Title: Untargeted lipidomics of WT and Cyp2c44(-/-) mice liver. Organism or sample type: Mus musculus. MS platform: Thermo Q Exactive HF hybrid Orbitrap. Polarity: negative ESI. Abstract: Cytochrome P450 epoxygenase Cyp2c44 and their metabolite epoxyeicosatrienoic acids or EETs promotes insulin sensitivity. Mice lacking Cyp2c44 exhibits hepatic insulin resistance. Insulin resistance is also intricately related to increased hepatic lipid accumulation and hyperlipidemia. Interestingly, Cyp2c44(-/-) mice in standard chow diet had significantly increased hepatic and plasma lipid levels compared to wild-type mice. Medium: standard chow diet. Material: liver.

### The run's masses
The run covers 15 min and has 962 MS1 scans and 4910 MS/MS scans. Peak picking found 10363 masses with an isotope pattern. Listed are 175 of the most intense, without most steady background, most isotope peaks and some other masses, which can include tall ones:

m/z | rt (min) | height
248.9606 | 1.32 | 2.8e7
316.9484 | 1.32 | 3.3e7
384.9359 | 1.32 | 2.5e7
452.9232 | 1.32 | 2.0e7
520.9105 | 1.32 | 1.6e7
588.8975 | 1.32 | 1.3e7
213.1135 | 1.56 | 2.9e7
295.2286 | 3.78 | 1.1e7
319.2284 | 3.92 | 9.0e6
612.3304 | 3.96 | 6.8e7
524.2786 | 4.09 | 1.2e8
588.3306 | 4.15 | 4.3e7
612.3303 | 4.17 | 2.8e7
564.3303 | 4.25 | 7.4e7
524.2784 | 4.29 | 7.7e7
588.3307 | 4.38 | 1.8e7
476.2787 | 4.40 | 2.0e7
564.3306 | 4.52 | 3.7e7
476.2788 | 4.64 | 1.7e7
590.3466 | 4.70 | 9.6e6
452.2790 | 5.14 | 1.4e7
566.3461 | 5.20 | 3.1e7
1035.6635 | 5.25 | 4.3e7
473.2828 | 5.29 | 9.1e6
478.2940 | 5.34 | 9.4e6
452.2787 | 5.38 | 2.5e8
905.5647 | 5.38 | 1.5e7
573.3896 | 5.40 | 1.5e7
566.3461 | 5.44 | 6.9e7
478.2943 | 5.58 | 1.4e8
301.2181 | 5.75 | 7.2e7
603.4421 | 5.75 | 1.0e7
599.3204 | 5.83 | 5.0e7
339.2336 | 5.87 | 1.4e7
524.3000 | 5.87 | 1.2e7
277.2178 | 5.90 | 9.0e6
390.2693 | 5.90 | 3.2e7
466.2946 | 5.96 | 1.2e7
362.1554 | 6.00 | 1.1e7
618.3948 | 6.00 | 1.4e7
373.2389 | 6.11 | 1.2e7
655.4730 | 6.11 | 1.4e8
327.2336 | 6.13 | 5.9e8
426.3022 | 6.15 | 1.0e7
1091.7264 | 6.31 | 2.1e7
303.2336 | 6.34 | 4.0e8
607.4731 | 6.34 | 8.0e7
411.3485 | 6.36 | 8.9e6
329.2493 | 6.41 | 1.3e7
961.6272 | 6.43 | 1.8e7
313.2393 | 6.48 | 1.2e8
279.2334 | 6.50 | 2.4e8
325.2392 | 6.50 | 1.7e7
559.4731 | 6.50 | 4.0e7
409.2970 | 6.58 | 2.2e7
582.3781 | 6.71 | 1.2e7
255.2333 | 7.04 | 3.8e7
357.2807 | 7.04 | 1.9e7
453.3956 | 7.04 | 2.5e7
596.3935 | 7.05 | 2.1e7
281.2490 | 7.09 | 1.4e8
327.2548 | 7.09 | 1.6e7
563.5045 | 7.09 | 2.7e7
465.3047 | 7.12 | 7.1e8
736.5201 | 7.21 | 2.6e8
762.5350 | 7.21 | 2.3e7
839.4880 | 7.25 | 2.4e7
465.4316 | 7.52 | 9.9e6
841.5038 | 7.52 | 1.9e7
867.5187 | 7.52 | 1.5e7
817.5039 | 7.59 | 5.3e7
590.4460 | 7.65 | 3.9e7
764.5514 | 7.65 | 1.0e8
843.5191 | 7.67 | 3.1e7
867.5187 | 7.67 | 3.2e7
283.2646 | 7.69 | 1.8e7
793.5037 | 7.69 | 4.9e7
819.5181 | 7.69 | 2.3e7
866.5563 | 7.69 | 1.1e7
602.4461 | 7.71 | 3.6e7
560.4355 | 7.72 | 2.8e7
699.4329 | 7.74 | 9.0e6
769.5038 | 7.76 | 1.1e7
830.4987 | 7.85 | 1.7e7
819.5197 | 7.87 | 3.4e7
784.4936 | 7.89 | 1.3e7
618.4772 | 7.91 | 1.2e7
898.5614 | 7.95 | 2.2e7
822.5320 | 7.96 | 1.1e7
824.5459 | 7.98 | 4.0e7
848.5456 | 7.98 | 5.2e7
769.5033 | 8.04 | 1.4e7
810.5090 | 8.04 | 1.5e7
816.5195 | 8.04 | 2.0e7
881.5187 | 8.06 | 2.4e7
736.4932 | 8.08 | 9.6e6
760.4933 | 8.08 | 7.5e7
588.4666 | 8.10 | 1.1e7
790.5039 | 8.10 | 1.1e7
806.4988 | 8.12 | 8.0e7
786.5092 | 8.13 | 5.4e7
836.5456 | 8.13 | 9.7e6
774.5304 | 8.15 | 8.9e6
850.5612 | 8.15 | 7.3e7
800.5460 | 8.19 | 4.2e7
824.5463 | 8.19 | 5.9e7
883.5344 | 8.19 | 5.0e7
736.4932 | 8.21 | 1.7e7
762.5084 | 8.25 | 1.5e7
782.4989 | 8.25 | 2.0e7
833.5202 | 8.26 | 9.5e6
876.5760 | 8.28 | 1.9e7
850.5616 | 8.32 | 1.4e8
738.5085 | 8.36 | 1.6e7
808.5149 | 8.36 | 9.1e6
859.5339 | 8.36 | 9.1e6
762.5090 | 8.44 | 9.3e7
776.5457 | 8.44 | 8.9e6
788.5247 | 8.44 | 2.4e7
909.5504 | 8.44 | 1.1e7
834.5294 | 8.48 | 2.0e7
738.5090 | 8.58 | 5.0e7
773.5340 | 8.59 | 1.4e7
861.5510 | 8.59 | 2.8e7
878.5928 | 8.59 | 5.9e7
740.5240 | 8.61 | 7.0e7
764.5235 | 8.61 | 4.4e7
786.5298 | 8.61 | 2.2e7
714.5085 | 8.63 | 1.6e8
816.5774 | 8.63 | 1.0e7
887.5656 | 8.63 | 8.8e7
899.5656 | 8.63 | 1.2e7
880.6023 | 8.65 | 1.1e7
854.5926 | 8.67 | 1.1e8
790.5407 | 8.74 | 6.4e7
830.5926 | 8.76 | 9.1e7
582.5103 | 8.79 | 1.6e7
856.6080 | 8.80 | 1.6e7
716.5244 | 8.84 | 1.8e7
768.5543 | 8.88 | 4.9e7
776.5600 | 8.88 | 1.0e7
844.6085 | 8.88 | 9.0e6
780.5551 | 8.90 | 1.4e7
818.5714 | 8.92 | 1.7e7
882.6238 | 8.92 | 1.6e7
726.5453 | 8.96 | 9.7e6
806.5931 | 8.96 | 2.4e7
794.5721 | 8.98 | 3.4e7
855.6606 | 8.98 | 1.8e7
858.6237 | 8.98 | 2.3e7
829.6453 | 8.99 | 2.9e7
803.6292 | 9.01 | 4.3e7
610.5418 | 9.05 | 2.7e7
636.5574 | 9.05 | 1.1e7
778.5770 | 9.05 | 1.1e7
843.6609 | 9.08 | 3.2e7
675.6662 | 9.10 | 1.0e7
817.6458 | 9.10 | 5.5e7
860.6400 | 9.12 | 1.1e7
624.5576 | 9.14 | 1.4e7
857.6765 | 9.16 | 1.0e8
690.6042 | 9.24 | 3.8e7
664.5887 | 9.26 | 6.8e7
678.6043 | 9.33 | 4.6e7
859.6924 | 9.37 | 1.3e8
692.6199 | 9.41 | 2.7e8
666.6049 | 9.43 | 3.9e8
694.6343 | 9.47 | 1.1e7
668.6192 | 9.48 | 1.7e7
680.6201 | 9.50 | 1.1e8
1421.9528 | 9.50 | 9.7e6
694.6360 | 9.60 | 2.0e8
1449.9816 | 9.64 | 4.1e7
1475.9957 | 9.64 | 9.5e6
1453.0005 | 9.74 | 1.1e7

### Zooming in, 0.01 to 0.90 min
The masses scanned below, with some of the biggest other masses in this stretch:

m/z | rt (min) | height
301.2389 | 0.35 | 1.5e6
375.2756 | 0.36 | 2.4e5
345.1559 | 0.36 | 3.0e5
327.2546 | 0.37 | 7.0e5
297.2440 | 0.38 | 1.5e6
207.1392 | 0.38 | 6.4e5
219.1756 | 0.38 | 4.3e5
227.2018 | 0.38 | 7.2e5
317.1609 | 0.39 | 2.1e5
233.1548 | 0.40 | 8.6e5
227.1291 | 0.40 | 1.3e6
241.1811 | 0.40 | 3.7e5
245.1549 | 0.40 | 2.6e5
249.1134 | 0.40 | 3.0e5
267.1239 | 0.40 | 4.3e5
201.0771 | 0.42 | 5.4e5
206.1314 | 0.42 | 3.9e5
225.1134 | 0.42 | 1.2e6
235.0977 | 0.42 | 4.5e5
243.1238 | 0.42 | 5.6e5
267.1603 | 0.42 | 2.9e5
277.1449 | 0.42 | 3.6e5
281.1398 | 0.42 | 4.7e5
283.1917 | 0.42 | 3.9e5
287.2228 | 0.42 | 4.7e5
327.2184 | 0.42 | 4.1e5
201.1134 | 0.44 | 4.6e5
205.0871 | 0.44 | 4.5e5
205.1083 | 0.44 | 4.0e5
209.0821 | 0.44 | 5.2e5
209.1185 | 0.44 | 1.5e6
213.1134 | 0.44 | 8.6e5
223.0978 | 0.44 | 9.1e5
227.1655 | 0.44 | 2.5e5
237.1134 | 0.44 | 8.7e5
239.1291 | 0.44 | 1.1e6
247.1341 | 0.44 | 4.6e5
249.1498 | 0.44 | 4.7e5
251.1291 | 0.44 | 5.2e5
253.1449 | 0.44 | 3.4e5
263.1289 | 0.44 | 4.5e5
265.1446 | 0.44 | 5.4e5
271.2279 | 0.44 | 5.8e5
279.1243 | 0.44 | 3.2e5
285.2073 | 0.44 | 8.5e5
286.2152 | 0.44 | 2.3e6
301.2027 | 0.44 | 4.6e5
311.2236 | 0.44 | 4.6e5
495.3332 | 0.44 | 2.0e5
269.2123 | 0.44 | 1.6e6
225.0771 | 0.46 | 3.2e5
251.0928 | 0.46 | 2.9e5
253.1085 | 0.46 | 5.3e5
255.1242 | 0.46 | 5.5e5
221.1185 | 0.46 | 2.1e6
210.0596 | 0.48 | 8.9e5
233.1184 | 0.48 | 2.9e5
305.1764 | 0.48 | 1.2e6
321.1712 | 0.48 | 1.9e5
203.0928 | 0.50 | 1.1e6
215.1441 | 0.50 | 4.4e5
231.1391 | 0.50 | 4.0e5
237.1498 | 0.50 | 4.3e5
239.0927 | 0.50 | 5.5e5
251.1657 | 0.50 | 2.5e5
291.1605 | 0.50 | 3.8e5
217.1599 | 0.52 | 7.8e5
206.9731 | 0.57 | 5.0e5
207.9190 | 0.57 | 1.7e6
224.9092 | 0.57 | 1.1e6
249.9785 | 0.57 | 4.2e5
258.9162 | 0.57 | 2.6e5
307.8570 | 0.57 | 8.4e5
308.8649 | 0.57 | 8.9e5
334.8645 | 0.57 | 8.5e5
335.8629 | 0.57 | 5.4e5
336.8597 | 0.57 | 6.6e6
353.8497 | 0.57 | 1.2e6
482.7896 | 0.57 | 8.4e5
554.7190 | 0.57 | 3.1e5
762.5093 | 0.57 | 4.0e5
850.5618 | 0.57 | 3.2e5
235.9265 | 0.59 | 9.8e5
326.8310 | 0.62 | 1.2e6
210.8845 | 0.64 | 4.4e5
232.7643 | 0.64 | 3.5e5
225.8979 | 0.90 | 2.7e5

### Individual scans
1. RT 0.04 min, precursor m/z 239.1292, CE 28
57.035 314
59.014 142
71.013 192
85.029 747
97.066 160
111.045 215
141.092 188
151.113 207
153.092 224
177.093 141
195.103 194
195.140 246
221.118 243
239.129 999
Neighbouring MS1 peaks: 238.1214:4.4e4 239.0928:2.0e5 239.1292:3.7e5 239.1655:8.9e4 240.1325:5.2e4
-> Ion formula C13H19O4-; adduct and structure open.

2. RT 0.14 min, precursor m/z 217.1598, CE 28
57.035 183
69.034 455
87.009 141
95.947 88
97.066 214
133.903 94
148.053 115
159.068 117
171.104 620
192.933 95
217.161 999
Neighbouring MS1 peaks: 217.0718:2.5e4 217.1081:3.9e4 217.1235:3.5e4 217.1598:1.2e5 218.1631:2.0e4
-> Ion formula probably C15H21O-. This scan alone may not settle the call. The spectrum may be mixed.

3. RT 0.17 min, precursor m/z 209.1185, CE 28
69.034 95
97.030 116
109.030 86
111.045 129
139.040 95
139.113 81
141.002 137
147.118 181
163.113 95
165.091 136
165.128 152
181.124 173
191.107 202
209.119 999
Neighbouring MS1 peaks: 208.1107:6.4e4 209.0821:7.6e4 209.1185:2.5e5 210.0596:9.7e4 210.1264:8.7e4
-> Ion formula C12H17O3-; adduct and structure open.

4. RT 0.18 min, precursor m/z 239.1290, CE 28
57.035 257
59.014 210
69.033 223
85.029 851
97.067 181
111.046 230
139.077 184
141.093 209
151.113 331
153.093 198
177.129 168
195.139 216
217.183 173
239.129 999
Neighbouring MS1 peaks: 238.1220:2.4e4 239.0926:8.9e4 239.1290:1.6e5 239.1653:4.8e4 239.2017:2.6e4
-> Ion formula C13H19O4-; adduct and structure open.

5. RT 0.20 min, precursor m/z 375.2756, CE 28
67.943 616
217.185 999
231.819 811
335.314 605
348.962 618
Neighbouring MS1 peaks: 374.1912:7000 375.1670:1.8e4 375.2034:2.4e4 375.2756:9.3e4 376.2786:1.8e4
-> Ion formula probably C20H39O6-. Much of the strong signal is not assigned to this ion.

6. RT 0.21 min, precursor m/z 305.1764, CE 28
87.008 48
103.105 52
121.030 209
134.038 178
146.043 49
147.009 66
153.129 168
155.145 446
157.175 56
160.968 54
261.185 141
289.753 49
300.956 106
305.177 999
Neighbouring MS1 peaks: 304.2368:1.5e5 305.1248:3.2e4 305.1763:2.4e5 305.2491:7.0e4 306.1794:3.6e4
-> Losses from the precursor: CO2 to 261.185. Likely Decyl hydrogen phthalate, CCCCCCCCCCOC(=O)c1ccccc1C(=O)O or a close isomer (C18H26O4, [M-H]-).
Ranked candidates for C18H26O4 [M-H]-: 0.07 Monoisodecyl phthalate, CC(C)CCCCCCCOC(=O)c1ccccc1C(=O)O; 0.07 Decyl hydrogen phthalate, CCCCCCCCCCOC(=O)c1ccccc1C(=O)O; 0.86 something else

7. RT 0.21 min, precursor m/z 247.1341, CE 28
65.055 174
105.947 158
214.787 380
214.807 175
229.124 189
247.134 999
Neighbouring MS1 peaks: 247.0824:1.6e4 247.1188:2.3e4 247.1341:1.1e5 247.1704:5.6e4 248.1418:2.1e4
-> Losses from the precursor: H2O to 229.124. Ion formula probably C15H19O3-. The spectrum may be mixed.

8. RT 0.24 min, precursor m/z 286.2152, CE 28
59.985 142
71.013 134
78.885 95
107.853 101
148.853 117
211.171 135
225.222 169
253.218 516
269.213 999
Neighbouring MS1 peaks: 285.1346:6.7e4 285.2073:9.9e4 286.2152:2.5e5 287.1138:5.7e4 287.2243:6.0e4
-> Reads as magnesium adduct ion (MgC18H30O-).

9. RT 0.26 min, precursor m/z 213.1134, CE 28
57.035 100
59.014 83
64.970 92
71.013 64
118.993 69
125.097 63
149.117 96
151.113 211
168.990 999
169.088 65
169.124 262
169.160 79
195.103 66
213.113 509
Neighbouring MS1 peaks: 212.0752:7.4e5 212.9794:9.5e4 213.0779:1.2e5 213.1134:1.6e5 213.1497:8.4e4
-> Ion formula C11H17O4-; adduct and structure open. The spectrum may be mixed.

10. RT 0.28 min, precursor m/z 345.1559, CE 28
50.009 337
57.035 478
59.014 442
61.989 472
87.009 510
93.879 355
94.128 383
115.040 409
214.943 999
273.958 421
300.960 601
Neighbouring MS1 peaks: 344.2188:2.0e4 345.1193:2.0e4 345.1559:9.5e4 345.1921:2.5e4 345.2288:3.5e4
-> Ion formula probably C16H25O8-. Much of the strong signal is not assigned to this ion.

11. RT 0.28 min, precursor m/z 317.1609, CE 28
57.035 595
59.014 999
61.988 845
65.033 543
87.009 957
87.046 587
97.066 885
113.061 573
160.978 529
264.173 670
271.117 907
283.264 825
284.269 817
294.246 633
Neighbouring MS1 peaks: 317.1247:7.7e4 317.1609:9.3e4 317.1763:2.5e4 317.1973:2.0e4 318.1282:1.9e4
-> Ion formula probably C15H25O7-. The spectrum may be mixed.

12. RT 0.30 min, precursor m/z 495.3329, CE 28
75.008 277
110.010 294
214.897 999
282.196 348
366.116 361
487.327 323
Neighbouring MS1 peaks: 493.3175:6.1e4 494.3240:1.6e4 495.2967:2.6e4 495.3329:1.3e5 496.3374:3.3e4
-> Ion formula probably C28H47O7-. This scan alone may not settle the call. Much of the strong signal is not assigned to this ion.

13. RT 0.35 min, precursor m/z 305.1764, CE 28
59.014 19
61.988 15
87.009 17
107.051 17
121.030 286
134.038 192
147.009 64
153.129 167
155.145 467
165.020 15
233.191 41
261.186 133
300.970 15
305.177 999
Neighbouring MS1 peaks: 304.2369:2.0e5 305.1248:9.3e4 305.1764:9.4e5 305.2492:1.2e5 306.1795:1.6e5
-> Level 3: C18H26O4 | [M-H]- | Decyl hydrogen phthalate or isomer | CCCCCCCCCCOC(=O)c1ccccc1C(=O)O Branching and double-bond position are not determined by this spectrum.

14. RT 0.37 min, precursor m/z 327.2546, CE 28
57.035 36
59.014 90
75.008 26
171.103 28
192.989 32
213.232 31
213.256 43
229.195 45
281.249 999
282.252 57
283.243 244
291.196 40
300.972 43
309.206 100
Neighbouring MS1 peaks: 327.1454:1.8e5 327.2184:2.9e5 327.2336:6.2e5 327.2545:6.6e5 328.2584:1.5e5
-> Ion formula C19H35O4-; adduct and structure open. Likely class: Fatty Acyls.

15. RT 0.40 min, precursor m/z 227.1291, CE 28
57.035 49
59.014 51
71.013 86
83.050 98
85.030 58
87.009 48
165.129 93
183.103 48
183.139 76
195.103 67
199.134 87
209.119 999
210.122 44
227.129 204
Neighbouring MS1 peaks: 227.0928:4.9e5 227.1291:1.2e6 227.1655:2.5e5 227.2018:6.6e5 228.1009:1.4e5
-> Ion formula C12H19O4-; adduct and structure open.

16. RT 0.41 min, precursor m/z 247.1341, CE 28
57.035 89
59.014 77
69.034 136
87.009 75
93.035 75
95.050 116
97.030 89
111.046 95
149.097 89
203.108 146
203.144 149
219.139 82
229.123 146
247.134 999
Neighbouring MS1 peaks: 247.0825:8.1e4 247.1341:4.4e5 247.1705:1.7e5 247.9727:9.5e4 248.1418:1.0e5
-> Ion formula C15H19O3-; adduct and structure open.

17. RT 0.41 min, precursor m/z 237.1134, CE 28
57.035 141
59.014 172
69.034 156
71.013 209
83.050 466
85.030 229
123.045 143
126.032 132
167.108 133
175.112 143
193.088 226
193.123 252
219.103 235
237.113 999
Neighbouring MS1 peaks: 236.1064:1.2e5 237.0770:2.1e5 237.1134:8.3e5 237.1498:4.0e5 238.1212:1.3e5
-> Ion formula C13H17O4-; adduct and structure open.

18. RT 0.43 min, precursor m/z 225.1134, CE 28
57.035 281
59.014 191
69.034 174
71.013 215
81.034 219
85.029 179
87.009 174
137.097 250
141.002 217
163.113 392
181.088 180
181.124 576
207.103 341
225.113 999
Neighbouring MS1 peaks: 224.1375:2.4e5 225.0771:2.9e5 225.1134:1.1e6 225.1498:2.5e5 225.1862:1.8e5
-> Ion formula C12H17O4-; adduct and structure open.

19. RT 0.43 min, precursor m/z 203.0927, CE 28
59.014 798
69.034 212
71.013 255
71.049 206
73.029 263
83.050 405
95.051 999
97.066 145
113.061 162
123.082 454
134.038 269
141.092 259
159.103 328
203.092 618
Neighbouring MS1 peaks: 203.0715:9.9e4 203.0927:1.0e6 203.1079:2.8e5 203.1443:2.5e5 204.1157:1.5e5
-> Ion formula C9H15O5-; adduct and structure open.

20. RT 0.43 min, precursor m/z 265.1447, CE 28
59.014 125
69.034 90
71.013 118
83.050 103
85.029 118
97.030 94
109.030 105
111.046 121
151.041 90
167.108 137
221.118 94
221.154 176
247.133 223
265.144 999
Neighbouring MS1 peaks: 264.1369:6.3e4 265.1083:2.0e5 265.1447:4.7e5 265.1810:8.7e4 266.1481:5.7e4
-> Ion formula C15H21O4-; adduct and structure open.

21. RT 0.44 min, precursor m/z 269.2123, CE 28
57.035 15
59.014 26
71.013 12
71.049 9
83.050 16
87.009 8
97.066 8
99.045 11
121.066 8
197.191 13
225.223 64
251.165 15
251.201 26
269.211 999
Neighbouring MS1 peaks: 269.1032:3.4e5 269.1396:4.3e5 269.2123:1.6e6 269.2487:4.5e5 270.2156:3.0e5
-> Ion formula C16H29O3-; adduct and structure open. Likely class: Fatty Acyls.

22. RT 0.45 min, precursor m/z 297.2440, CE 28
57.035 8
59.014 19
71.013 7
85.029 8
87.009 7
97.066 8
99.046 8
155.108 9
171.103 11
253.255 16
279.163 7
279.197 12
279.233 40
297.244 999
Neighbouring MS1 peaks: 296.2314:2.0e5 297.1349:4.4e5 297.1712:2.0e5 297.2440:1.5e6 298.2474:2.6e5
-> Ion formula C18H33O3-; adduct and structure open.

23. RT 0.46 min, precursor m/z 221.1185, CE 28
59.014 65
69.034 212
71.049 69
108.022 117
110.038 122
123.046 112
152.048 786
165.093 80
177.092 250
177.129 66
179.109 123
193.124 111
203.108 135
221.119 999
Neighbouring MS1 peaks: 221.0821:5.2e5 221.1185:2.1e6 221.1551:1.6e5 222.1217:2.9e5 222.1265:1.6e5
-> Ion formula C13H17O3-; adduct and structure open.

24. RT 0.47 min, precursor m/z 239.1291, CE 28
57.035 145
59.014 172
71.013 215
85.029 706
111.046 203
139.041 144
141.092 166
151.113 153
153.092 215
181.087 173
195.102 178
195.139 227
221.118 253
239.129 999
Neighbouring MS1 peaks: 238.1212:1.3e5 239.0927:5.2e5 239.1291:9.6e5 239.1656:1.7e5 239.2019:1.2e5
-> Ion formula C13H19O4-; adduct and structure open.

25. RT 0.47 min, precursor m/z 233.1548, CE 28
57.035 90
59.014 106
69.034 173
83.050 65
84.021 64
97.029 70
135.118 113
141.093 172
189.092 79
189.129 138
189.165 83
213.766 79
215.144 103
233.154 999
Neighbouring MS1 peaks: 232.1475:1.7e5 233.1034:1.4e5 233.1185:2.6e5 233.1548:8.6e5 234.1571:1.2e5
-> Ion formula C15H21O2-; adduct and structure open.

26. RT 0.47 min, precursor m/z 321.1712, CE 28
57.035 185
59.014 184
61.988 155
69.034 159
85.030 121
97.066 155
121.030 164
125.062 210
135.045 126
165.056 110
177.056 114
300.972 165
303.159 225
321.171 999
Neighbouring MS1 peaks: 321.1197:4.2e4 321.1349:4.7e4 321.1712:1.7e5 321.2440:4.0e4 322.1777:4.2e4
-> Ion formula C18H25O5-; adduct and structure open.

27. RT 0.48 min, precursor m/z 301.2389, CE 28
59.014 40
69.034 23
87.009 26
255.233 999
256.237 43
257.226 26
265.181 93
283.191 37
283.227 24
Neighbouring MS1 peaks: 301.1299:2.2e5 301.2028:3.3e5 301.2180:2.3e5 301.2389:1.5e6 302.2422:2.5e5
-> Ion formula C17H33O4-; adduct and structure open.

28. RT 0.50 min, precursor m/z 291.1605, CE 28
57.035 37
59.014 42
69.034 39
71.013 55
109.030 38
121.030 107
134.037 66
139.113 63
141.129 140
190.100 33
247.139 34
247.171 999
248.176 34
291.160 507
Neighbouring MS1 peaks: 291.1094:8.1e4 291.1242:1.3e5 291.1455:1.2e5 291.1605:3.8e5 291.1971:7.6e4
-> Ion formula C17H23O4-; adduct and structure open.

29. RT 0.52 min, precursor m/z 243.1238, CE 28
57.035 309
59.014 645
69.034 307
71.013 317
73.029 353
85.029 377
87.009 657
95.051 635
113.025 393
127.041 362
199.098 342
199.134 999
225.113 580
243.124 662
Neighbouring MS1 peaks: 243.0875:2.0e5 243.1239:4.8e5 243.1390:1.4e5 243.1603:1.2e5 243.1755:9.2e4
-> Ion formula C12H19O5-; adduct and structure open.

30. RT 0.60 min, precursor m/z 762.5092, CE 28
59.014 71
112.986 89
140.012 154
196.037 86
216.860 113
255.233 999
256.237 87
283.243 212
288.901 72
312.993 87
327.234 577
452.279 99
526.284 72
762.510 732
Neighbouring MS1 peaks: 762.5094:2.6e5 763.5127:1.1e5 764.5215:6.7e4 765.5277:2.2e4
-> Lipid: PE 16:0_22:6 (C43H74NO8P, [M-H]-). Chain lengths come from the fragments; sn-positions and double-bond positions are open.

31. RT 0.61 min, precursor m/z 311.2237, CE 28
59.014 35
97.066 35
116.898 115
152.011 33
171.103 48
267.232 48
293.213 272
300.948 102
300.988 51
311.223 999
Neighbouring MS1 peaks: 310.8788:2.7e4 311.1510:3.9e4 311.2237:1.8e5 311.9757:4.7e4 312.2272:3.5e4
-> Ion formula C18H31O4-; adduct and structure open.

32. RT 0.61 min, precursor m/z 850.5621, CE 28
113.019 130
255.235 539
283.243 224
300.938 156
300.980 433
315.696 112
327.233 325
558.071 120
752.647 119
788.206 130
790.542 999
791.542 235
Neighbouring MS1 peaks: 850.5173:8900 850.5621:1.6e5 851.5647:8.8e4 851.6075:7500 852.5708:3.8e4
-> Level 3: PC 16:0_22:6 | C46H80NO8P | [M+HCOO]-.

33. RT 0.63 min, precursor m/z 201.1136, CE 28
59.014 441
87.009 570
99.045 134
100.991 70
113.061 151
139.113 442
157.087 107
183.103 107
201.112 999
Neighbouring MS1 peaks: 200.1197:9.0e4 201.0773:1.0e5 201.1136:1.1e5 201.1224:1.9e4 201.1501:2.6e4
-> Small ions: 139.113 C9H15O-, 113.061 C6H9O2-, 99.045 C5H7O2-, 87.009 C3H3O3-, 59.014 C2H3O2-. Candidate ion formulas, none certain: C10H17O4-, score 0.97. The spectrum may be mixed.

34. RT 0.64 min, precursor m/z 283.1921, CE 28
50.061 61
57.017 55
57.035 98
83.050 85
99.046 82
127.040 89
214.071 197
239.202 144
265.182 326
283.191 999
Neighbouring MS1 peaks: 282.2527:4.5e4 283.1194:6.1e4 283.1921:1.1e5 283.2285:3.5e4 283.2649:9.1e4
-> Ion formula C16H27O4-; adduct and structure open.
Ranked candidates for C16H28O4 [M-H]-: 0.20 Koninginin A, CCCCCCC1OC23OC1CCC2C(O)CCC3O; 0.80 something else

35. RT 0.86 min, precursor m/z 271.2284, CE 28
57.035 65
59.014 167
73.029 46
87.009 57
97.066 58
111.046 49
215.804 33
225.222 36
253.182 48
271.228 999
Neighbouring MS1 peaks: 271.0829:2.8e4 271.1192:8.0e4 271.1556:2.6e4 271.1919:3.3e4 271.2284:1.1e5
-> Ion formula C16H31O3-; adduct and structure open.

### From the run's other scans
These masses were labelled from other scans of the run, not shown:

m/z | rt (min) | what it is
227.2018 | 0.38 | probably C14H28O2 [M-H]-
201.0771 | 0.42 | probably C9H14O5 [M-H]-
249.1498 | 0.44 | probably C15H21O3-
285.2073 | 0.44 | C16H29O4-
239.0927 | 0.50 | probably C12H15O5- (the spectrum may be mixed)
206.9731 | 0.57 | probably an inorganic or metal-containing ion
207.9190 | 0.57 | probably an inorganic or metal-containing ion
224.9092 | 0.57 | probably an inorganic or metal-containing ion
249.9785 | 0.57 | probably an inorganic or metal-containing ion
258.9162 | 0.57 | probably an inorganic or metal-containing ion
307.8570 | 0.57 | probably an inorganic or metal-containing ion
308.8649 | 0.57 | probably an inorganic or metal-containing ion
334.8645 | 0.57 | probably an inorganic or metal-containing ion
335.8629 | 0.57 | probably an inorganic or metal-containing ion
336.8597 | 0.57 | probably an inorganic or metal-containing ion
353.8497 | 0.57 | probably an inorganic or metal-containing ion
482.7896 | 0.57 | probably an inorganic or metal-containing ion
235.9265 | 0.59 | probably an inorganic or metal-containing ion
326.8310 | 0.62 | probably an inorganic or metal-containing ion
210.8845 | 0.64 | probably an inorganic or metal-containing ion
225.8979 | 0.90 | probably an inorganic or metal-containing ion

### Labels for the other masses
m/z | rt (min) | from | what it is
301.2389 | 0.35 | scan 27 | C17H33O4-
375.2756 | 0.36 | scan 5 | tentatively C20H39O6- (the spectrum may be mixed)
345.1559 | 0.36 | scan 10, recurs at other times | tentatively C16H25O8- (the spectrum may be mixed) (perhaps background, or a peak's tail)
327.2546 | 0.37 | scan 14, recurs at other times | C19H35O4- (perhaps background, or a peak's tail)
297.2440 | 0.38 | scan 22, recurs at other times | C18H33O3- (perhaps background, or a peak's tail)
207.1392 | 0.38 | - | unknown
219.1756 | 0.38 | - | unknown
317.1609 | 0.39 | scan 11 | tentatively C15H25O7- (the spectrum may be mixed)
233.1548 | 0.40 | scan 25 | C15H21O2-
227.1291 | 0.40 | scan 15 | C12H19O4-
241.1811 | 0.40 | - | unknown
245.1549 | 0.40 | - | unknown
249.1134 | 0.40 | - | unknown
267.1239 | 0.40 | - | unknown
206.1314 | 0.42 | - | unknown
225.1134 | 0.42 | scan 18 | C12H17O4-
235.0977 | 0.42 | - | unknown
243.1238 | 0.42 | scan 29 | C12H19O5-
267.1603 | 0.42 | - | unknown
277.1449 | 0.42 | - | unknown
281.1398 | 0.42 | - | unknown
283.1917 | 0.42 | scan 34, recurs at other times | C16H27O4- (perhaps background, or a peak's tail)
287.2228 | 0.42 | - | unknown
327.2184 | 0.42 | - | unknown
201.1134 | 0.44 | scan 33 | unknown
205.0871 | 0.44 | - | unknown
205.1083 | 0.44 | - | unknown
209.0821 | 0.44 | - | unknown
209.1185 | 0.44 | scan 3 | C12H17O3-
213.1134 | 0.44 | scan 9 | probably C11H17O4- (the spectrum may be mixed)
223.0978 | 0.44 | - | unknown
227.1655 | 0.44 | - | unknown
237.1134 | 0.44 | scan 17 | C13H17O4-
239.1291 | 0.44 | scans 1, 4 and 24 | C13H19O4-
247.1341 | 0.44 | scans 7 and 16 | tentatively C15H19O3- (the spectrum may be mixed)
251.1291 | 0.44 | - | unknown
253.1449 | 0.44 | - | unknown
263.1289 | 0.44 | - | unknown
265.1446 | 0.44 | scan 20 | C15H21O4-
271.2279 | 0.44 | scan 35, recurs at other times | C16H31O3- (perhaps background, or a peak's tail)
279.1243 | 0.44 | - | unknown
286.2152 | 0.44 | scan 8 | probably a magnesium adduct ion
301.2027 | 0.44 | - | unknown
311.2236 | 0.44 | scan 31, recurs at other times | C18H31O4- (perhaps background, or a peak's tail)
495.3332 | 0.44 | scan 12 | tentatively C28H47O7- (the spectrum may be mixed)
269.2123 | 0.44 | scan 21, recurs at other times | C16H29O3- (perhaps background, or a peak's tail)
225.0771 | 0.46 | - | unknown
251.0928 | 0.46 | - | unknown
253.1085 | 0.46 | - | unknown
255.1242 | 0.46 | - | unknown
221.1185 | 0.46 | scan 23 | C13H17O3-
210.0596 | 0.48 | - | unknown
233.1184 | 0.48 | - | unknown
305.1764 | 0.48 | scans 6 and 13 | likely Decyl hydrogen phthalate or an isomer, C18H26O4 [M-H]-, usually a lab contaminant
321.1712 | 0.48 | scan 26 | C18H25O5-
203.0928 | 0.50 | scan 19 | C9H15O5-
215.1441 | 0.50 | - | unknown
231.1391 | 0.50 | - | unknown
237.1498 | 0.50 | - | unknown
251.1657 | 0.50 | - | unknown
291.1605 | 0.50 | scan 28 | C17H23O4-
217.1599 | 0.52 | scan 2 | tentatively C15H21O- (the spectrum may be mixed)
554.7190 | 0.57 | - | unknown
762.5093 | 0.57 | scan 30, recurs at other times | PE 16:0_22:6, C43H74NO8P [M-H]- (perhaps background, or a peak's tail)
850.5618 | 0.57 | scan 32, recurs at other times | PC 16:0_22:6, C46H80NO8P [M+HCOO]- (perhaps background, or a peak's tail)
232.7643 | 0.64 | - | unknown